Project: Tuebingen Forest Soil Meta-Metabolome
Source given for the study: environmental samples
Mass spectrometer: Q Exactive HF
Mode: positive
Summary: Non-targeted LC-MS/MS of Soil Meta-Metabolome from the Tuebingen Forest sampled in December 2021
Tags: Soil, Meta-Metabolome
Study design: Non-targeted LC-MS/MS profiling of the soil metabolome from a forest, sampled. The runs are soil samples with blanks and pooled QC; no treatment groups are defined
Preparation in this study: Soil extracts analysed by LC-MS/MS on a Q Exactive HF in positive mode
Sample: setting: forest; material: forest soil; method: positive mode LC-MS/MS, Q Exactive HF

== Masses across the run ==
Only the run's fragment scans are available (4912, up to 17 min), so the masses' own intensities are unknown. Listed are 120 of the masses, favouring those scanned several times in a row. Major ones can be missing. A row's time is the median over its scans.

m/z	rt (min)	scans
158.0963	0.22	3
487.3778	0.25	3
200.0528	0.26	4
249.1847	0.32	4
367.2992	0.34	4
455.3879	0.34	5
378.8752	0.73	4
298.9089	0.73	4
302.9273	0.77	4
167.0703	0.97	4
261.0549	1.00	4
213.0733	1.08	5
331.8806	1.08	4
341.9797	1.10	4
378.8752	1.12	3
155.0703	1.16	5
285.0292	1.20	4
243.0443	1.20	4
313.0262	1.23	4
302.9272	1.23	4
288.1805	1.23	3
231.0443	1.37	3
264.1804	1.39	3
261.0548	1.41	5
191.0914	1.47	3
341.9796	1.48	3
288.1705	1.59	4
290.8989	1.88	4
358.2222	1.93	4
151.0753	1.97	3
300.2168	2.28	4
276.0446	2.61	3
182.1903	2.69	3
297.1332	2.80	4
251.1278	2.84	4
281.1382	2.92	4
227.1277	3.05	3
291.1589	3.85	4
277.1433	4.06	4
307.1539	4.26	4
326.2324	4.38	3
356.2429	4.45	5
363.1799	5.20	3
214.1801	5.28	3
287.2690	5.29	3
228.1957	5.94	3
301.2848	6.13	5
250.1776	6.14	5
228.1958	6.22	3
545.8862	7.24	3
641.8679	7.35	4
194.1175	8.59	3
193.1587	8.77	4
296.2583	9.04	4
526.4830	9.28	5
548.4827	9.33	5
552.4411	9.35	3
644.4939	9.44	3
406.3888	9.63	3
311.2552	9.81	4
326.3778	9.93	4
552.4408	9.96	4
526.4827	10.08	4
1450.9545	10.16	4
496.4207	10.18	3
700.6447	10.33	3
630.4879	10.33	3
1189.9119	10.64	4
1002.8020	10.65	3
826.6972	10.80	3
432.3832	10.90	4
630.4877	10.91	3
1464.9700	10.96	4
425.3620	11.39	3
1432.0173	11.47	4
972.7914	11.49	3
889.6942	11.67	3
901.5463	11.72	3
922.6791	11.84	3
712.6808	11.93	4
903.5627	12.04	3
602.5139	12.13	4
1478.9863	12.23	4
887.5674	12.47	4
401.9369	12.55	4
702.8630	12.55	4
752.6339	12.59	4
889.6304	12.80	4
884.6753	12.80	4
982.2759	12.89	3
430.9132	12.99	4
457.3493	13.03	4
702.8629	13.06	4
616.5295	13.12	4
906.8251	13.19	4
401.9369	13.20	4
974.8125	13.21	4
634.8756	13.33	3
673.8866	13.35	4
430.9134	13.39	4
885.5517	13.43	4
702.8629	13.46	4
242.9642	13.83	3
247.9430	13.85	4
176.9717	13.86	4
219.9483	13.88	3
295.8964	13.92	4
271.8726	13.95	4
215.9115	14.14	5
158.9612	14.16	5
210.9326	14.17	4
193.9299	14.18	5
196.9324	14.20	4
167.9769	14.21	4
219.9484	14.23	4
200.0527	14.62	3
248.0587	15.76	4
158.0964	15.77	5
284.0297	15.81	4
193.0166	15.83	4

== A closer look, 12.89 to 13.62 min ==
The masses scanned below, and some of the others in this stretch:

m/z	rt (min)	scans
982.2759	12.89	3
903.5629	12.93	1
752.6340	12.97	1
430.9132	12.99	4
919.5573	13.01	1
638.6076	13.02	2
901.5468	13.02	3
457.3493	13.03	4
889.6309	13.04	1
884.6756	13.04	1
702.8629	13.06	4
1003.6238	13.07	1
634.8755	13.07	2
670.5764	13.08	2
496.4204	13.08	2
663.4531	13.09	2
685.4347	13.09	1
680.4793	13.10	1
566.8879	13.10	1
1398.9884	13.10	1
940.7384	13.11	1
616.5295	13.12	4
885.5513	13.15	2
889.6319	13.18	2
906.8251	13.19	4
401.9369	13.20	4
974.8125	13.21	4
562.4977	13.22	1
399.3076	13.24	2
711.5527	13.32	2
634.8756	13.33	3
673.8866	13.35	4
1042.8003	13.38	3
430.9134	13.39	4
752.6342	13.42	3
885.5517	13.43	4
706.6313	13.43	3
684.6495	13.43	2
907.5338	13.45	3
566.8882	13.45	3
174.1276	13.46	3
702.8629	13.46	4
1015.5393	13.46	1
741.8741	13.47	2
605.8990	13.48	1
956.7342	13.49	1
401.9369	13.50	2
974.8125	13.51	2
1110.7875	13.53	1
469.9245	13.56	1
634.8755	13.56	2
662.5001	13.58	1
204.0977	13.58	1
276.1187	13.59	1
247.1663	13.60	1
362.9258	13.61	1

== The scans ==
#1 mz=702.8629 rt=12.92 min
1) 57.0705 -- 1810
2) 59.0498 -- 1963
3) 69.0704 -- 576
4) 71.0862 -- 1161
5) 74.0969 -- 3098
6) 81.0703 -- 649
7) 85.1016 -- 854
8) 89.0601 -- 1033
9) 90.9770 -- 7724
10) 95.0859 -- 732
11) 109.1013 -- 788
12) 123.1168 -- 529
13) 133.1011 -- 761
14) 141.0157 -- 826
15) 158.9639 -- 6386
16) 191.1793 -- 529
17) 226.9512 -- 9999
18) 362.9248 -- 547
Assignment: Small ions: 123.1168 C9H15+, 109.1013 C8H13+, 95.0859 C7H11+, 89.0601 C4H9O2+, 85.1016 C6H13+, 81.0703 C6H9+, 74.0969 C4H12N+, 69.0704 C5H9+.

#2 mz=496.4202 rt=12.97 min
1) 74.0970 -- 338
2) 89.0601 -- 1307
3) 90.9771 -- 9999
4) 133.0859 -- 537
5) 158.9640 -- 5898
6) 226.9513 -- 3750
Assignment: Tentative composition C26H58NO7+. Some main peaks are unassigned, so the spectrum may be mixed.

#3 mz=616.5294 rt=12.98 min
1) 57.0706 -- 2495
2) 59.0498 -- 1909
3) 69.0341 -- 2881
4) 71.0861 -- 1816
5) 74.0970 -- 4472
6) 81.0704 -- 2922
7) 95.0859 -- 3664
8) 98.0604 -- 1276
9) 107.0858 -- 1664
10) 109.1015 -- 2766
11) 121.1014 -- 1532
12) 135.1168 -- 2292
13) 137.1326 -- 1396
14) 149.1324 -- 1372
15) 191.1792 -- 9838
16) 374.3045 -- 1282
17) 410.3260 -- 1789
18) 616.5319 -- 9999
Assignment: Small ions: 149.1324 C11H17+, 137.1326 C10H17+, 135.1168 C10H15+, 109.1015 C8H13+, 107.0858 C8H11+, 98.0604 C5H8NO+, 95.0859 C7H11+, 81.0704 C6H9+, 74.0970 C4H12N+, 71.0861 C5H11+, 69.0341 C4H5O+.

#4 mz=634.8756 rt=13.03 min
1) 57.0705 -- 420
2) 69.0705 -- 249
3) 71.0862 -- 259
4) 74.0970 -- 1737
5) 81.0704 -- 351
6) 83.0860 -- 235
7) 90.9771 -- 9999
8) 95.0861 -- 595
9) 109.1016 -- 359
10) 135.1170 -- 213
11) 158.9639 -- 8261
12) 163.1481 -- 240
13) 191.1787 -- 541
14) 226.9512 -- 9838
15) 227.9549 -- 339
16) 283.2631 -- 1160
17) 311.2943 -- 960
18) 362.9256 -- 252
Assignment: Likely salt cluster ion. This scan alone may not settle the call.

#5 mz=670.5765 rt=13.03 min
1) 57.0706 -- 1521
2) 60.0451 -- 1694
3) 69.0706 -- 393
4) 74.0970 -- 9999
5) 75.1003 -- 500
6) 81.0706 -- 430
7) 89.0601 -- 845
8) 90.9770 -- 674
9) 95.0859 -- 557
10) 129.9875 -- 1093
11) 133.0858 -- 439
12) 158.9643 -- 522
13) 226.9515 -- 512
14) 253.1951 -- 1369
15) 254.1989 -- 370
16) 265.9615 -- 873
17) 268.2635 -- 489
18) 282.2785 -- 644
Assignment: Tentative composition C43H76NO4+.
Fragment ions: m/z 268.2635 C17H34NO+; m/z 253.1951 C19H25+; m/z 95.0859 C7H11+; m/z 81.0706 C6H9+; m/z 74.0970 C4H12N+; m/z 60.0451 C2H6NO+; m/z 57.0706 C4H9+

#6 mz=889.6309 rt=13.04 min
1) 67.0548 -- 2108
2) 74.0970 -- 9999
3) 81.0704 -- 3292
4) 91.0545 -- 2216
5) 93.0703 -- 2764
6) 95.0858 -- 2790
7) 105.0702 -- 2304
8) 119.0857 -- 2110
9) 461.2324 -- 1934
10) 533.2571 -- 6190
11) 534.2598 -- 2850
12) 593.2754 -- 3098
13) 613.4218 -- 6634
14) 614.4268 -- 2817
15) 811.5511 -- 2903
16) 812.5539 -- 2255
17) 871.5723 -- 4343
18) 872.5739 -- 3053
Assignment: Tentative composition C57H86NaO6+. Another ion of the same compound would help confirm this.

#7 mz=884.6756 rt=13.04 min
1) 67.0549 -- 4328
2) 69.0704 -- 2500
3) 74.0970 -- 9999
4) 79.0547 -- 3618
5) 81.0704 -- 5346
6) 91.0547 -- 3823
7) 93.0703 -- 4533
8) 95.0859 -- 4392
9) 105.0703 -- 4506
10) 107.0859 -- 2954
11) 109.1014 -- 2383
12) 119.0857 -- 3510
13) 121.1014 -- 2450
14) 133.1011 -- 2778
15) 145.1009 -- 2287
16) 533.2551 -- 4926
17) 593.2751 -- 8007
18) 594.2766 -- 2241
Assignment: Tentative composition C57H90NO6+.
Fragment ions: m/z 145.1009 C11H13+; m/z 119.0857 C9H11+; m/z 109.1014 C8H13+; m/z 107.0859 C8H11+; m/z 105.0703 C8H9+; m/z 95.0859 C7H11+; m/z 93.0703 C7H9+; m/z 91.0547 C7H7+; m/z 81.0704 C6H9+; m/z 79.0547 C6H7+; m/z 69.0704 C5H9+; m/z 67.0549 C5H7+

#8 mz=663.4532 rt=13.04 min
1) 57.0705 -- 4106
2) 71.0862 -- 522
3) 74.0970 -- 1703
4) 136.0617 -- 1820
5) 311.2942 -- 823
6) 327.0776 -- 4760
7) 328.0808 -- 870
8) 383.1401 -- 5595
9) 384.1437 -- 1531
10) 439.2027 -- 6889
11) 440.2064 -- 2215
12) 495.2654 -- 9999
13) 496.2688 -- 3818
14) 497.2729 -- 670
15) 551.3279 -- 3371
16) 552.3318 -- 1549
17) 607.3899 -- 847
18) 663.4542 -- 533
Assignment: [M+H]+ of C42H63O4P; probably Tris(2,4-di-tert-butylphenyl)phosphate, CC(C)(C)c1ccc(OP(=O)(Oc2ccc(C(C)(C)C)cc2C(C)(C)C)Oc2ccc(C(C)(C)C)cc2C(C)(C)C)c(C(C)(C)C)c1 or a near isomer.

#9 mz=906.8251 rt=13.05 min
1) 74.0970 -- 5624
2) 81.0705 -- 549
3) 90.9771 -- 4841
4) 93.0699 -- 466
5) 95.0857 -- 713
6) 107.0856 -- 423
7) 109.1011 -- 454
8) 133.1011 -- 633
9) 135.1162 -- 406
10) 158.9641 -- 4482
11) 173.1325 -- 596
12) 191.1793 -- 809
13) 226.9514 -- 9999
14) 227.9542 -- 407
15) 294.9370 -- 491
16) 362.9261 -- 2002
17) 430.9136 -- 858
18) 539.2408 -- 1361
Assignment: Small ions: 173.1325 C13H17+, 95.0857 C7H11+, 81.0705 C6H9+, 74.0970 C4H12N+.

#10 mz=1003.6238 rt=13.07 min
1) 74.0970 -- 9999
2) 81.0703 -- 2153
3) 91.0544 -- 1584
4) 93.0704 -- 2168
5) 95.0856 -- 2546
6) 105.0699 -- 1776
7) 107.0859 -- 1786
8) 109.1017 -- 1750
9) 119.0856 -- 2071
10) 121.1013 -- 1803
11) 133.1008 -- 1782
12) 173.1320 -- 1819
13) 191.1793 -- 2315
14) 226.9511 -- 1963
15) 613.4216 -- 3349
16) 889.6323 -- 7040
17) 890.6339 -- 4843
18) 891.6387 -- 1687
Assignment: Small ions: 119.0856 C9H11+, 109.1017 C8H13+, 107.0859 C8H11+, 105.0699 C8H9+, 95.0856 C7H11+, 93.0704 C7H9+, 91.0544 C7H7+, 81.0703 C6H9+, 74.0970 C4H12N+. Possible markers: 91.0544 (benzyl or tropylium).

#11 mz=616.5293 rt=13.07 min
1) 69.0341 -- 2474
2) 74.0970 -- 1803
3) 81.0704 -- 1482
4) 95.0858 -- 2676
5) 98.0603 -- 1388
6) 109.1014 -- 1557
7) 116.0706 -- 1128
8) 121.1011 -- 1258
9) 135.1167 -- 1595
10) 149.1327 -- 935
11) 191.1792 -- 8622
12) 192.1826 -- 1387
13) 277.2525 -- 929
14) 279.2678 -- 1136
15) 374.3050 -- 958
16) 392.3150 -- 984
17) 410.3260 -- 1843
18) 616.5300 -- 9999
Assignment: C39H70NO4+ fits the precursor's mass; [M+H]+ of C39H69NO4. Structure not assigned.
Fragment ions: m/z 616.5300 C39H70NO4+ (precursor); m/z 374.3050 C24H40NO2+; m/z 277.2525 C19H33O+; m/z 191.1792 C14H23+; m/z 149.1327 C11H17+; m/z 135.1167 C10H15+; m/z 116.0706 C5H10NO2+; m/z 109.1014 C8H13+; m/z 98.0603 C5H8NO+; m/z 95.0858 C7H11+; m/z 81.0704 C6H9+; m/z 74.0970 C4H12N+; m/z 69.0341 C4H5O+

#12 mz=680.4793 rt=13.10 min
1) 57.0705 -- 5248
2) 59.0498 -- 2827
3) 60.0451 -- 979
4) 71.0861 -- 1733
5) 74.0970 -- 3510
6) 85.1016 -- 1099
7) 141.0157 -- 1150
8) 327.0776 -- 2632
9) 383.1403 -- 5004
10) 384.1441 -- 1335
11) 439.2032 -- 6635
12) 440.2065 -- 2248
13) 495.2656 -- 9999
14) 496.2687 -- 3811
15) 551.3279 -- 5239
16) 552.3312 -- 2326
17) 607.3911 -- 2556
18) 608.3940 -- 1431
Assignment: Appears at about the same time as scan 8, and the two masses fit one molecule, C42H63O4P, as [M+H]+ there and [M+NH4]+ here. So this ion is probably C42H67NO4P+.
Fragment ions: m/z 607.3911 C38H56O4P+; m/z 551.3279 C34H48O4P+; m/z 495.2656 C30H40O4P+; m/z 439.2032 C26H32O4P+; m/z 383.1403 C22H24O4P+; m/z 85.1016 C6H13+; m/z 71.0861 C5H11+; m/z 59.0498 C3H7O+; m/z 57.0705 C4H9+

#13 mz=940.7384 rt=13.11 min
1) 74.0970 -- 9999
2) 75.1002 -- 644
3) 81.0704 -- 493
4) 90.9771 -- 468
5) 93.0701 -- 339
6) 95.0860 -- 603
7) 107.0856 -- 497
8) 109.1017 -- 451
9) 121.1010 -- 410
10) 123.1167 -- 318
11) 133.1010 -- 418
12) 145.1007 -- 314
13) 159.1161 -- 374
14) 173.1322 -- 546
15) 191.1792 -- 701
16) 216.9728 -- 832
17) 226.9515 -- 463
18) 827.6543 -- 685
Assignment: Small ions: 95.0860 C7H11+, 74.0970 C4H12N+.

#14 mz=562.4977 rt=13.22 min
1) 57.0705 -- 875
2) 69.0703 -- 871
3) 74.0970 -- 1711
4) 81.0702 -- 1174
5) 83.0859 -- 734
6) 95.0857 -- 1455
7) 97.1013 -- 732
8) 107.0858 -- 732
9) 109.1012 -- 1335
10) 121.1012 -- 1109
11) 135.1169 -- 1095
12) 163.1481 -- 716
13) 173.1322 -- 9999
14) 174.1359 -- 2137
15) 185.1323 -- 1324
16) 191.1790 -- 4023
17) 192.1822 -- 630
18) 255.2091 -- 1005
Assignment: Small ions: 163.1481 C12H19+, 135.1169 C10H15+, 109.1012 C8H13+, 107.0858 C8H11+, 97.1013 C7H13+, 95.0857 C7H11+, 83.0859 C6H11+, 81.0702 C6H9+, 74.0970 C4H12N+, 69.0703 C5H9+.

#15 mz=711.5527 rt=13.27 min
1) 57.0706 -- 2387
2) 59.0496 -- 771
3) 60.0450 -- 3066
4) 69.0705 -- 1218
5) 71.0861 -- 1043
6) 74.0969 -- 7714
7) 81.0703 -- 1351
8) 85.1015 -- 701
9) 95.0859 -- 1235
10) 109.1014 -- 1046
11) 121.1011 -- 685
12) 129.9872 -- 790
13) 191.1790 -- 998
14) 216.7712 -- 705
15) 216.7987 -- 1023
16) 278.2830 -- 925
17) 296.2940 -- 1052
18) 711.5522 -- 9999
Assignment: Small ions: 109.1014 C8H13+, 95.0859 C7H11+, 85.1015 C6H13+, 81.0703 C6H9+, 74.0969 C4H12N+, 71.0861 C5H11+, 69.0705 C5H9+, 59.0496 C3H7O+.

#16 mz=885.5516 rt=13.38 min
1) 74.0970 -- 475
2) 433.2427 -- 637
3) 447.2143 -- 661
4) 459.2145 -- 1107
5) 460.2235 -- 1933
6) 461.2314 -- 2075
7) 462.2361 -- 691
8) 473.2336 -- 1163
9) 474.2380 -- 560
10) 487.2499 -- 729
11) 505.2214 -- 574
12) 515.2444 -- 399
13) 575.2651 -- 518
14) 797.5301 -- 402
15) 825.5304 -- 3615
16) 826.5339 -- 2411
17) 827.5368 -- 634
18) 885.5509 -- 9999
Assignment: Tentative composition C55H73N4O6+.

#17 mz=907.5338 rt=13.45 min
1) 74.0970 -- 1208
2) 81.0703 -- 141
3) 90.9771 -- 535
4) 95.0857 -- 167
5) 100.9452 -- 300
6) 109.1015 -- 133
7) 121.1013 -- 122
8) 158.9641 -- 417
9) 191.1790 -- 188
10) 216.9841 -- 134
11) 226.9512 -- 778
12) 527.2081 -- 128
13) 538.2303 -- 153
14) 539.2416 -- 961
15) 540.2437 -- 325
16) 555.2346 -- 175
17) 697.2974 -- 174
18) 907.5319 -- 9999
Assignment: Small ions: 109.1015 C8H13+, 95.0857 C7H11+, 81.0703 C6H9+, 74.0970 C4H12N+.

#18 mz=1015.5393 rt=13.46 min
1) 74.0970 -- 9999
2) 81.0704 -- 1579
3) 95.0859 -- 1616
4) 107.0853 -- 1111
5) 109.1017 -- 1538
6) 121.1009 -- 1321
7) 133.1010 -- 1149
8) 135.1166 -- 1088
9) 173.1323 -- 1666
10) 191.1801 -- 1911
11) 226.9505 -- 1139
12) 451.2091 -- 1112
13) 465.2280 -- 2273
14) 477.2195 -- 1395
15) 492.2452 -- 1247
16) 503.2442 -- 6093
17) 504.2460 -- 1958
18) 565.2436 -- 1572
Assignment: Small ions: 109.1017 C8H13+, 107.0853 C8H11+, 95.0859 C7H11+, 81.0704 C6H9+, 74.0970 C4H12N+.

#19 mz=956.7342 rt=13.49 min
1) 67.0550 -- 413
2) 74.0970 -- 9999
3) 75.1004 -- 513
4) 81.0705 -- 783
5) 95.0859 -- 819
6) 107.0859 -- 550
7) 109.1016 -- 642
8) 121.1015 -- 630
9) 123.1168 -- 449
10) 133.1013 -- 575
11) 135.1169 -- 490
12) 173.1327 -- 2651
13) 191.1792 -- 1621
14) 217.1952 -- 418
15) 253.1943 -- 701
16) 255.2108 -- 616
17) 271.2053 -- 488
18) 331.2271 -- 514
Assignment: Small ions: 173.1327 C13H17+, 109.1016 C8H13+, 107.0859 C8H11+, 95.0859 C7H11+, 81.0705 C6H9+, 74.0970 C4H12N+.

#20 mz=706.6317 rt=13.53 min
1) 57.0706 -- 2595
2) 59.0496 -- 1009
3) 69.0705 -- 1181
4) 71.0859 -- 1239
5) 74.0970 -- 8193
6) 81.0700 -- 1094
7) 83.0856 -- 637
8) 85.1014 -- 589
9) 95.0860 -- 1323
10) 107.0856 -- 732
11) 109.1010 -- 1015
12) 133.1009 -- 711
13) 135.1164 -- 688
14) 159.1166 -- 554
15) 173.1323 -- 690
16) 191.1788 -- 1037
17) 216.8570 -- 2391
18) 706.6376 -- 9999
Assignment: Probably Cer 42:0;O4, C42H85NO5, as [M+Na]+. Another ion of the same compound would help confirm this.
Fragment ions: m/z 706.6376 C42H85NNaO5+ (precursor); m/z 191.1788 C14H23+; m/z 173.1323 C13H17+; m/z 159.1166 C12H15+; m/z 135.1164 C10H15+; m/z 109.1010 C8H13+; m/z 107.0856 C8H11+; m/z 95.0860 C7H11+; m/z 85.1014 C6H13+; m/z 83.0856 C6H11+; m/z 81.0700 C6H9+; m/z 74.0970 C4H12N+; m/z 71.0859 C5H11+; m/z 69.0705 C5H9+; m/z 59.0496 C3H7O+; m/z 57.0706 C4H9+

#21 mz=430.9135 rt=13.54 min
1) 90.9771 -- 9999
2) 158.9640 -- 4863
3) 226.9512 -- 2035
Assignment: Likely salt cluster ion.

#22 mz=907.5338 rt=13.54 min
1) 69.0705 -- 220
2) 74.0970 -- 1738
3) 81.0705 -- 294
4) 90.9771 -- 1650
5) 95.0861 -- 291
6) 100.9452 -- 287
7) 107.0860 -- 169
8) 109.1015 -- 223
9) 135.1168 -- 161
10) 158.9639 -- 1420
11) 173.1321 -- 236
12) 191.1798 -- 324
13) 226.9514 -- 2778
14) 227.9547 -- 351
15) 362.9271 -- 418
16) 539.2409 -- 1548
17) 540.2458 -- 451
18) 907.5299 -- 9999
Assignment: Small ions: 135.1168 C10H15+, 109.1015 C8H13+, 107.0860 C8H11+, 95.0861 C7H11+, 81.0705 C6H9+, 74.0970 C4H12N+.

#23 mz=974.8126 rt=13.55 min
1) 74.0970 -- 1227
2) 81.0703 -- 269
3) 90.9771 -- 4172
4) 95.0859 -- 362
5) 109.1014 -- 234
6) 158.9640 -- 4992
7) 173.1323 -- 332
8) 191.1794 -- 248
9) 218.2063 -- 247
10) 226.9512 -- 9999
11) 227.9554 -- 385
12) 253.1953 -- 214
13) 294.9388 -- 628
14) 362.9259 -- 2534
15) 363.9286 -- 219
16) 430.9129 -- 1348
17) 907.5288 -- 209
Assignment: Likely salt cluster ion.

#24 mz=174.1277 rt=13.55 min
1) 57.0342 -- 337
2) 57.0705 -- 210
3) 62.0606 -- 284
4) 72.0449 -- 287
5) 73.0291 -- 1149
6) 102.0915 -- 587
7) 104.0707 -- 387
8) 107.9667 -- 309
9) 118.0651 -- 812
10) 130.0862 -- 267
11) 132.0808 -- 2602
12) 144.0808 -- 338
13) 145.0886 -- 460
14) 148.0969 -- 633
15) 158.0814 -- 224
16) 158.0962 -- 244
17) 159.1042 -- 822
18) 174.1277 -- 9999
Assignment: Ion C12H16N+, likely [M+H]+ of C12H15N; structure open. This scan alone may not settle the call.
Fragment ions: m/z 174.1277 C12H16N+ (precursor); m/z 159.1042 C11H13N+•; m/z 158.0962 C11H12N+; m/z 145.0886 C10H11N+•; m/z 144.0808 C10H10N+; m/z 132.0808 C9H10N+; m/z 118.0651 C8H8N+; m/z 57.0705 C4H9+
Structure candidates for C12H15N [M+H]+, most likely first: 0.39 2,2,4-Trimethyl-1,2-dihydroquinoline, CC1=CC(C)(C)Nc2ccccc21; 0.06 CC1Cc2cccc3c2N1C(C)C3; 0.55 something else

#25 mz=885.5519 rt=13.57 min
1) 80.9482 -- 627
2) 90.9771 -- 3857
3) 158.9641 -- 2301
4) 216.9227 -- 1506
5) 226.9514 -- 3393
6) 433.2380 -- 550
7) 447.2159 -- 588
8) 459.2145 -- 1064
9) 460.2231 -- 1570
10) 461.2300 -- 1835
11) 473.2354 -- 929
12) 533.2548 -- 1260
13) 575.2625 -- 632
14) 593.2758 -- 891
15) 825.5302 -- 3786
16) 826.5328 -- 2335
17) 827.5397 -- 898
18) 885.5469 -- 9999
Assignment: No confident match or formula.

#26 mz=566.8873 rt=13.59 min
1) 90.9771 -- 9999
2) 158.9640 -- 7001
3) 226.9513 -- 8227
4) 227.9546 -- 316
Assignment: Likely salt cluster ion.

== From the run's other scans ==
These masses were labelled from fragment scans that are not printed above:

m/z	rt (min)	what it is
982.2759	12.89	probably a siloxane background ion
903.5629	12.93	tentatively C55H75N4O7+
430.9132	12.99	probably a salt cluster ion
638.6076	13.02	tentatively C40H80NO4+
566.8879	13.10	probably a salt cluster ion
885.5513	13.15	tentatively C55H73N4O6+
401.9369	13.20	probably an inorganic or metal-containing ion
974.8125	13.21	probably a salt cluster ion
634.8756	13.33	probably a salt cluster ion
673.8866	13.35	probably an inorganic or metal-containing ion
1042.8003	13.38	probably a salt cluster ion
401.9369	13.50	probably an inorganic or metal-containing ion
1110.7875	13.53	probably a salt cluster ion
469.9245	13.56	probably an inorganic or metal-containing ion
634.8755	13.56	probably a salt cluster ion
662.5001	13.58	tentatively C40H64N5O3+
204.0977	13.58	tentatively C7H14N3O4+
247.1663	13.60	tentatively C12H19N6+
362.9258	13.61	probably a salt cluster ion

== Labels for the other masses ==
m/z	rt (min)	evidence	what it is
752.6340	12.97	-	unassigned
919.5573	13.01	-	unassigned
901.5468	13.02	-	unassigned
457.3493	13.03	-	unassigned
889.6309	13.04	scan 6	tentatively C57H86NaO6+
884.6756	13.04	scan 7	tentatively C57H90NO6+
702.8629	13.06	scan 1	unassigned
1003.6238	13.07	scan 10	unassigned
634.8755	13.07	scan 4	probably a salt cluster ion
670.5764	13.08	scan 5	tentatively C43H76NO4+
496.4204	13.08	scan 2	tentatively C26H58NO7+ (the spectrum may be mixed)
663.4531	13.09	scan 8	likely Tris(2,4-di-tert-butylphenyl)phosphate or an isomer, C42H63O4P [M+H]+, usually a lab contaminant
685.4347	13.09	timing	probably [M+Na]+ of the molecule that gives 663.4531 (likely Tris(2,4-di-tert-butylphenyl)phosphate or an isomer), usually a lab contaminant
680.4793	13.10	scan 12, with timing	probably [M+NH4]+ of the molecule that gives 663.4531 (likely Tris(2,4-di-tert-butylphenyl)phosphate or an isomer), usually a lab contaminant
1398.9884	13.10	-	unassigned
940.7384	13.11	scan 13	unassigned
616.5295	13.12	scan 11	probably C39H69NO4 [M+H]+
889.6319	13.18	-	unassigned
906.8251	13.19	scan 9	unassigned
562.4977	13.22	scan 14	unassigned
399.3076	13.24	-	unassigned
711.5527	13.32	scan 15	unassigned
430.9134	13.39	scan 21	probably a salt cluster ion
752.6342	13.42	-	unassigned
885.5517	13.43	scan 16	tentatively C55H73N4O6+
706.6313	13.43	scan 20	likely Cer 42:0;O4, C42H85NO5 [M+Na]+
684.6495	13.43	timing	probably [M+H]+ of the molecule that gives 706.6313 (likely Cer 42:0;O4)
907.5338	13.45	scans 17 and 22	unassigned
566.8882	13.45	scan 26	probably a salt cluster ion
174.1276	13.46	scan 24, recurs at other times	probably C12H15N [M+H]+ (perhaps background, or a peak's tail)
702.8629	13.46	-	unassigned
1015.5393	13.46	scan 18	unassigned
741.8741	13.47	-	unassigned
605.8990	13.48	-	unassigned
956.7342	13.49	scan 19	unassigned
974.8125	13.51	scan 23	probably a salt cluster ion
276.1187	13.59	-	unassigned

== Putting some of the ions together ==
- At 13.09 min, 3 masses probably come from one molecule, likely Tris(2,4-di-tert-butylphenyl)phosphate or an isomer (C42H63O4P), usually a lab contaminant: 663.4531 [M+H]+, 685.4347 [M+Na]+ and 680.4793 [M+NH4]+.
- At 13.43 min, 2 masses probably come from one molecule, likely Cer 42:0;O4 (C42H85NO5): 706.6313 [M+Na]+ and 684.6495 [M+H]+.